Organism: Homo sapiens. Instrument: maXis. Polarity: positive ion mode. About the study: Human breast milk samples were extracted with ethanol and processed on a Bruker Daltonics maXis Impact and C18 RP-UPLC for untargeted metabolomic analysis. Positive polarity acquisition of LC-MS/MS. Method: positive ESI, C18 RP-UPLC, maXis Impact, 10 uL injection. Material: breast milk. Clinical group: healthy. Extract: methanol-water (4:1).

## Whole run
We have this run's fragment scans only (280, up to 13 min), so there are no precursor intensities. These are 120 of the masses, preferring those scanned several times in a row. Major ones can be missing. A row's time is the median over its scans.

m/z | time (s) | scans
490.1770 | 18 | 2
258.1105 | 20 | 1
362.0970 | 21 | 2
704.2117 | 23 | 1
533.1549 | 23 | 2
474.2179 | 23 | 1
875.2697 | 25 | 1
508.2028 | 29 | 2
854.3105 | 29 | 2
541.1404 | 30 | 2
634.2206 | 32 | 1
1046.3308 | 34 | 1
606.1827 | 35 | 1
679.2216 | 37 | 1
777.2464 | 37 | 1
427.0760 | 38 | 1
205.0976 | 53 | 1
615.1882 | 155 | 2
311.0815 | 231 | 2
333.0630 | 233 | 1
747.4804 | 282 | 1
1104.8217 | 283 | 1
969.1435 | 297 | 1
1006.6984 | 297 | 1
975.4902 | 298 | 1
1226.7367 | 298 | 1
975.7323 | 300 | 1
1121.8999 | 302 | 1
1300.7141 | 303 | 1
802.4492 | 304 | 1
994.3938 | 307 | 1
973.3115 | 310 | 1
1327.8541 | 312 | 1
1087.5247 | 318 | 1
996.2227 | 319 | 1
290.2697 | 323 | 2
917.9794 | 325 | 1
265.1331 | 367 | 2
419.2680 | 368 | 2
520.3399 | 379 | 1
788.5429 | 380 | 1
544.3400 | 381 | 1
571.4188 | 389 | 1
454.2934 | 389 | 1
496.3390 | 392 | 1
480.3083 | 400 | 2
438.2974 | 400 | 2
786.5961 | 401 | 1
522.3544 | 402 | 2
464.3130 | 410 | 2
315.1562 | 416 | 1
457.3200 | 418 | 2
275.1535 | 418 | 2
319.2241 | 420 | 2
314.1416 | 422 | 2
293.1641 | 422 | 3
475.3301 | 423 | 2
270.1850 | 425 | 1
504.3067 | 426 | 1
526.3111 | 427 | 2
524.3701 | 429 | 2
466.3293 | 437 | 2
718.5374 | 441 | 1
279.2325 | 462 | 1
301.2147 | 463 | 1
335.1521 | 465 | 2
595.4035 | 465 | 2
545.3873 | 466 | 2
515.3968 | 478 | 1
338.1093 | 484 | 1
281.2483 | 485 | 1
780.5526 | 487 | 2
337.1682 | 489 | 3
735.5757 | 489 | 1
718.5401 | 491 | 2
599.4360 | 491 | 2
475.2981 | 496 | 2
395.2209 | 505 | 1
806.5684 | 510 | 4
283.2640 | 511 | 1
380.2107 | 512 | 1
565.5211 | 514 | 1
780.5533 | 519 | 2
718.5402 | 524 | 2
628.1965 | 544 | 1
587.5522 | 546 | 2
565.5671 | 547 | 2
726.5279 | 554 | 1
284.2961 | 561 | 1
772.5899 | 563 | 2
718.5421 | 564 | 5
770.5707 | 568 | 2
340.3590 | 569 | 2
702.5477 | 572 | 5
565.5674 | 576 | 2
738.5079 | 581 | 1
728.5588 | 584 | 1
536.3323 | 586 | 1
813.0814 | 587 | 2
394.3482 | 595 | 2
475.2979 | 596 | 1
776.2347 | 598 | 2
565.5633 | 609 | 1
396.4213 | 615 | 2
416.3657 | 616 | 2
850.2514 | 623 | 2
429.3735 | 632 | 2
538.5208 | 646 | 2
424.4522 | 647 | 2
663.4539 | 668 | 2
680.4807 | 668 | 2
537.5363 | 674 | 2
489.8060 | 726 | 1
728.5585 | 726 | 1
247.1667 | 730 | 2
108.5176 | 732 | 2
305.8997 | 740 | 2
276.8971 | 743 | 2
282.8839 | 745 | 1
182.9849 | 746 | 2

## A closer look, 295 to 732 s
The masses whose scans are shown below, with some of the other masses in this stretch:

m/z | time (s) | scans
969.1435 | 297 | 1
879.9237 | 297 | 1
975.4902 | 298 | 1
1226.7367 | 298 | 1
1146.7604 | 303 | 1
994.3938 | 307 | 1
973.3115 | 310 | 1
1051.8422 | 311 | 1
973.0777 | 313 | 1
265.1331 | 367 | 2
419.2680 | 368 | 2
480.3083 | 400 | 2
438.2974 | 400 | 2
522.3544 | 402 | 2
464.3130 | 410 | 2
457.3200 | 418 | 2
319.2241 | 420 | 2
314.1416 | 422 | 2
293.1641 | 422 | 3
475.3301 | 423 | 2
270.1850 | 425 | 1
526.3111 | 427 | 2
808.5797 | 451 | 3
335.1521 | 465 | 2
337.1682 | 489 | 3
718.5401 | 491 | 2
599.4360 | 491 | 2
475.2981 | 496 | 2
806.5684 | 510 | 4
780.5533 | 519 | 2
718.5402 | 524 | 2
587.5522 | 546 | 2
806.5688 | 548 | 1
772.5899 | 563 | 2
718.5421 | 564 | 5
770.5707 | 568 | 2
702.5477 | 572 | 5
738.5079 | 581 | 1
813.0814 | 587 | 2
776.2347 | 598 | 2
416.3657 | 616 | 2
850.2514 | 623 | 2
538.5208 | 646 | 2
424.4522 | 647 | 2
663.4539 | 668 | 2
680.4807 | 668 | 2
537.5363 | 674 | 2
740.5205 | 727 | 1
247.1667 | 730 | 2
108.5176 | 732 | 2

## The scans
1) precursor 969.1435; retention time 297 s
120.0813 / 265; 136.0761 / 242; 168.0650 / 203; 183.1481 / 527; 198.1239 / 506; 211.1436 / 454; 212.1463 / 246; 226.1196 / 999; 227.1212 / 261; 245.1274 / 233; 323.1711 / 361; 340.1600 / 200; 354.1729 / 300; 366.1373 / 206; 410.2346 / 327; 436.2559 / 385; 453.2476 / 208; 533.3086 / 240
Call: Fragments with one fitting formula: 136.0761 C8H10NO+, 120.0813 C8H10N+. Commonly read as 136.0761 (tyrosine immonium), 120.0813 (phenylalanine immonium), though other structures fit. No formula scored well. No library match.

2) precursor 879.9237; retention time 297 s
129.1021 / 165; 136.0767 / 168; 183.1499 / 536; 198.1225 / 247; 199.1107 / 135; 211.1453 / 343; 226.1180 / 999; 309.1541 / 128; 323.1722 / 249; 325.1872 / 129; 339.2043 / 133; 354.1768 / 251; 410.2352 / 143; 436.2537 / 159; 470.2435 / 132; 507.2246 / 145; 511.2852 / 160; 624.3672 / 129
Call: No formula scored well. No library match.

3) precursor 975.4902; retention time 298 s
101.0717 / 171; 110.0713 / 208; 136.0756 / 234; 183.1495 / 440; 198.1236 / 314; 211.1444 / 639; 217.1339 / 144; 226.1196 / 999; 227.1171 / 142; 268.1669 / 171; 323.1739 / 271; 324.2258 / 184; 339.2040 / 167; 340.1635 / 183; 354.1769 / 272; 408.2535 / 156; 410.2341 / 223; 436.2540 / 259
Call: Fragments with one fitting formula: 101.0717 C4H9N2O+. No formula scored well. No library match.

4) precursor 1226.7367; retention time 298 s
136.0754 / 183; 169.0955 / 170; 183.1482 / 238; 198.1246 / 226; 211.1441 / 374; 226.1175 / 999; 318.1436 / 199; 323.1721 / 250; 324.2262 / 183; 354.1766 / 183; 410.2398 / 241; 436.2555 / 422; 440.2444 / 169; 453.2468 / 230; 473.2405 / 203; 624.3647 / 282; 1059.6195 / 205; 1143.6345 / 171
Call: No formula scored well. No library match.

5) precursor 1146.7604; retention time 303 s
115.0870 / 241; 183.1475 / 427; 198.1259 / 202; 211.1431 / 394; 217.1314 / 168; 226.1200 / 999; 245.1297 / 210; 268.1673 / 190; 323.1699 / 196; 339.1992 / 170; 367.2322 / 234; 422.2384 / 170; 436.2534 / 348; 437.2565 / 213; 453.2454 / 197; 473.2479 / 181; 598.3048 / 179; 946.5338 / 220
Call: Ion formula probably C56H100N13O12+. This ion alone may not settle the call. (p = 0.69).
Peaks: m/z 115.0870 C5H11N2O+ | m/z 226.1200 C12H18O4+• | m/z 245.1297 C14H17N2O2+ | m/z 946.5338 C44H72N11O12+

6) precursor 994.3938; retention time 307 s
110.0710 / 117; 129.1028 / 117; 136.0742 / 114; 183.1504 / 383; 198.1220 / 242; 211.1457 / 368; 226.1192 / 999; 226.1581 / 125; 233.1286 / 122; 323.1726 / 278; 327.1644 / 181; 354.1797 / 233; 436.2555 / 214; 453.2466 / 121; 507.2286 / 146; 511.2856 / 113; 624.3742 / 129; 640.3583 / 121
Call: Fragments with one fitting formula: 129.1028 C6H13N2O+, 110.0710 C5H8N3+. No formula scored well. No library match.

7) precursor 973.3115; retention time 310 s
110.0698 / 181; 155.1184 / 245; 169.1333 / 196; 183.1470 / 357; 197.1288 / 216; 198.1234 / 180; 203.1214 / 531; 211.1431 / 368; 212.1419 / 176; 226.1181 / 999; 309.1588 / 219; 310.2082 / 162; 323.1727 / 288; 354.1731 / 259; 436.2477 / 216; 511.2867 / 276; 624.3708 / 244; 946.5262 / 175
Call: Fragments with one fitting formula: 155.1184 C8H15N2O+. No formula scored well. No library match.

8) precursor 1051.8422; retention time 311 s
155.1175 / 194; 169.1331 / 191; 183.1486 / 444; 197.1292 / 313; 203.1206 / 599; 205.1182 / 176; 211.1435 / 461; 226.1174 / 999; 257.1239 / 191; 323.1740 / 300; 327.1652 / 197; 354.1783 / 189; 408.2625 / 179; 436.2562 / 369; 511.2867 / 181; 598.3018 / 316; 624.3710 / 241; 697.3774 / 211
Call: No formula scored well. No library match.

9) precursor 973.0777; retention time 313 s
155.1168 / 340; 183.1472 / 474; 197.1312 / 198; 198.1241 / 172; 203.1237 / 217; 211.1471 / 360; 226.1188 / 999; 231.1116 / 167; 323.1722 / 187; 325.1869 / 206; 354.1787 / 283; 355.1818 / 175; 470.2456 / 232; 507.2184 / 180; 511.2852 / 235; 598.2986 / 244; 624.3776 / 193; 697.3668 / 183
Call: No formula scored well. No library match.

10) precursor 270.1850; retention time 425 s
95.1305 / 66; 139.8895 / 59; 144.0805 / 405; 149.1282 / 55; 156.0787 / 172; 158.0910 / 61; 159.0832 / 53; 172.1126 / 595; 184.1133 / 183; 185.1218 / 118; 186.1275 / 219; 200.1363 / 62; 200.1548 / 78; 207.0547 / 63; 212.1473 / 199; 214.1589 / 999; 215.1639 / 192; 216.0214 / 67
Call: C18H24NO+; most likely C18H23NO as [M+H]+. No structure assigned. A better scan would help confirm this. (p = 0.76).
Peaks: m/z 144.0805 C10H10N+ | m/z 172.1126 C12H14N+ | m/z 186.1275 C13H16N+ | m/z 214.1589 C15H20N+

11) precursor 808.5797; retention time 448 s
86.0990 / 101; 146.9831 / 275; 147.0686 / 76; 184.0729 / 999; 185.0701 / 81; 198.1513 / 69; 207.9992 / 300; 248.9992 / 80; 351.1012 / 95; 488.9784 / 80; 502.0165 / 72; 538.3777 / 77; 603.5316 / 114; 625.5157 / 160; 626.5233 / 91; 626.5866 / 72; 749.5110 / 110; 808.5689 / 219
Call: Ion formula probably C44H84NNaO8P+. This ion alone may not settle the call. (p = 0.77).
Peaks: m/z 207.9992 C3H8NNaO6P+ | m/z 626.5233 C35H74NNaO4P+ | m/z 749.5110 C41H75NaO8P+

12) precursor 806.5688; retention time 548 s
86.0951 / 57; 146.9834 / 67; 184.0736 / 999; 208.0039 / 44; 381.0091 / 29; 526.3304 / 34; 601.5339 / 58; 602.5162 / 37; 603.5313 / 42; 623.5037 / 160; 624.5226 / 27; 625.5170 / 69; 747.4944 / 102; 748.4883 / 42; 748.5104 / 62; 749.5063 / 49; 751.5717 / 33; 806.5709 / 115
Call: C46H81NO8P+; most likely C46H80NO8P as [M+H]+. No structure assigned. (p = 0.91). Likely class: Glycerophospholipids.
Peaks: m/z 146.9834 C4H4O4P+ | m/z 184.0736 C5H15NO4P+ | m/z 603.5313 C39H71O4+ | m/z 747.4944 C43H72O8P+ | m/z 748.4883 C42H71NO8P+ | m/z 806.5709 C46H81NO8P+ (precursor)

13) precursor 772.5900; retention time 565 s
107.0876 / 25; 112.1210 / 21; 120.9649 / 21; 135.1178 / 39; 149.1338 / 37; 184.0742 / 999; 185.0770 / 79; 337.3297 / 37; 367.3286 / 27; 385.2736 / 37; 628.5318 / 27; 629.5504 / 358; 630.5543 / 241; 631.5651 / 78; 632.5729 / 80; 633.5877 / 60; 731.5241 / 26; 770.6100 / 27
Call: Composition C43H83NO8P+; not identified further. (p = 0.98). Likely class: Glycerophospholipids.
Peaks: m/z 184.0742 C5H15NO4P+ | m/z 629.5504 C41H73O4+ | m/z 631.5651 C41H75O4+ | m/z 632.5729 C37H79NO4P+

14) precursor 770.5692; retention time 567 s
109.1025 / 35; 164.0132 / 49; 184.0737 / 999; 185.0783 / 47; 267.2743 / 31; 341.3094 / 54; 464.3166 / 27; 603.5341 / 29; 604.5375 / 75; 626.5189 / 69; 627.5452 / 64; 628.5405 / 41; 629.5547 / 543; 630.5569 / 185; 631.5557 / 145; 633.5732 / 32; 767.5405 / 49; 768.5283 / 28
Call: Composition C43H81NO8P+; not identified further. (p = 1.00). Likely class: Glycerophospholipids.
Peaks: m/z 184.0737 C5H15NO4P+ | m/z 627.5452 C38H76O4P+ | m/z 628.5405 C37H75NO4P+

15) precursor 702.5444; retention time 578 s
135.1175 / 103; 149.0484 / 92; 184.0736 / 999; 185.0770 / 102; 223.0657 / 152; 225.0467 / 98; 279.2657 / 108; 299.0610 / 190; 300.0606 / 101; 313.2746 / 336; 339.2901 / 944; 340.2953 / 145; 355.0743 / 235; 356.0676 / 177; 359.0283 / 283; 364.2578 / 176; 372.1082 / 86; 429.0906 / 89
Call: Composition C39H77NO7P+; not identified further. (p = 0.98). Likely class: Glycerophospholipids.
Peaks: m/z 135.1175 C10H15+ | m/z 184.0736 C5H15NO4P+ | m/z 313.2746 C19H37O3+ | m/z 339.2901 C21H39O3+

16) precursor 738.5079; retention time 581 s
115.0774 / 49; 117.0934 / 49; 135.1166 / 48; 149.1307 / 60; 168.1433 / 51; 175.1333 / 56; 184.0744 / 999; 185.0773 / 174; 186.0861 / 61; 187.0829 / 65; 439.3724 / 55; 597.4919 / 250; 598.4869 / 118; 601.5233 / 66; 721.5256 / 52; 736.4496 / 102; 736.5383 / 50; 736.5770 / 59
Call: Composition C41H73NO8P+; not identified further. A better scan would help confirm this.

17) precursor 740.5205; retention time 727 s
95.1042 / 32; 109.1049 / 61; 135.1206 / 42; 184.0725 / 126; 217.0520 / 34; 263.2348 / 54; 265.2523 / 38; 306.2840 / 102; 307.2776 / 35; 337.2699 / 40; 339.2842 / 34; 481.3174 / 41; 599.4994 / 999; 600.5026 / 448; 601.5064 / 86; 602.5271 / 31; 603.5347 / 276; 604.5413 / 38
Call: Composition C41H75NO8P+; not identified further.

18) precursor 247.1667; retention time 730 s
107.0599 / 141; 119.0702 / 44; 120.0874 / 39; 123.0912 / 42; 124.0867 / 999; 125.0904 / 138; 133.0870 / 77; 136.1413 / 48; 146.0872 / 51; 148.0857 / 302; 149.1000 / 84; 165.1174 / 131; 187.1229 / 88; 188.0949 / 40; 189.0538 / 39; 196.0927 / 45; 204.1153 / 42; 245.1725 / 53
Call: Composition C12H19N6+; not identified further. (p = 0.97).
Peaks: m/z 107.0599 C6H7N2+ | m/z 123.0912 C7H11N2+ | m/z 124.0867 C6H10N3+

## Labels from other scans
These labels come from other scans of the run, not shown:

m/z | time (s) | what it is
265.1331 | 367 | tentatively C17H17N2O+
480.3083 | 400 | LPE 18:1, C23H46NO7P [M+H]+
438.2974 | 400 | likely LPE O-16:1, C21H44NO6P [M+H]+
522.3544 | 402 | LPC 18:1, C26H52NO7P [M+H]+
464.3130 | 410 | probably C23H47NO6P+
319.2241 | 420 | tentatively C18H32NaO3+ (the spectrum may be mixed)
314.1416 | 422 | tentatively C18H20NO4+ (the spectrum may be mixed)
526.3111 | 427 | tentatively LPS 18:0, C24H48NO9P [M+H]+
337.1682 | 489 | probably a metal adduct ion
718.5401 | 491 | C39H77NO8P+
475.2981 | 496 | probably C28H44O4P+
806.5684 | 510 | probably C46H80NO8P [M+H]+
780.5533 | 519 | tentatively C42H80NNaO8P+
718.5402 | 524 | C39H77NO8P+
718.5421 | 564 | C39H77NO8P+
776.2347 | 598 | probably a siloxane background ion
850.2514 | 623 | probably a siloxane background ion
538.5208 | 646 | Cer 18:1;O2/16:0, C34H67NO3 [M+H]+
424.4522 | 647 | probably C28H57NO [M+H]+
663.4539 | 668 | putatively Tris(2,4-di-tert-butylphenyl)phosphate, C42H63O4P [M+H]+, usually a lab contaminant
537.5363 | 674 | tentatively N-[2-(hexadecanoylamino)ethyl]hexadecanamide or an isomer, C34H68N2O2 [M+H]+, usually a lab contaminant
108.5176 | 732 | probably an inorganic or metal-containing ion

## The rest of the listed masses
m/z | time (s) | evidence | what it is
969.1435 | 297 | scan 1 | unknown
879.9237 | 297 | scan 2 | unknown
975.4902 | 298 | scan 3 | unknown
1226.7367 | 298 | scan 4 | unknown
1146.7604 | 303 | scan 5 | tentatively C56H100N13O12+
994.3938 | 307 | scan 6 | unknown
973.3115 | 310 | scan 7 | unknown
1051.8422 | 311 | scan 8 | unknown
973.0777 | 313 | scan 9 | unknown
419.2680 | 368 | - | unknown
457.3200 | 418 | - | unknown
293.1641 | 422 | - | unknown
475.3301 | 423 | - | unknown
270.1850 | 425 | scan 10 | probably C18H23NO [M+H]+
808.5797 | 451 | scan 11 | tentatively C44H84NNaO8P+
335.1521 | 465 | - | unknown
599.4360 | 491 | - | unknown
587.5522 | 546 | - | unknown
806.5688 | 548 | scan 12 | probably C46H80NO8P [M+H]+
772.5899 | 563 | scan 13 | C43H83NO8P+
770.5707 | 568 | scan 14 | C43H81NO8P+
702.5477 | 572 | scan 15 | C39H77NO7P+
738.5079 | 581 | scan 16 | probably C41H73NO8P+
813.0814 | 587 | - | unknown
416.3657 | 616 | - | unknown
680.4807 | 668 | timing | probably [M+NH4]+ of the molecule that gives 663.4539 (putatively Tris(2,4-di-tert-butylphenyl)phosphate), usually a lab contaminant
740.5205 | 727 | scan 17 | probably C41H75NO8P+
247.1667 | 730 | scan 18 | C12H19N6+

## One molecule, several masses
- At 668 s, 2 masses probably come from one molecule, putatively Tris(2,4-di-tert-butylphenyl)phosphate (C42H63O4P), usually a lab contaminant: 663.4539 [M+H]+ and 680.4807 [M+NH4]+.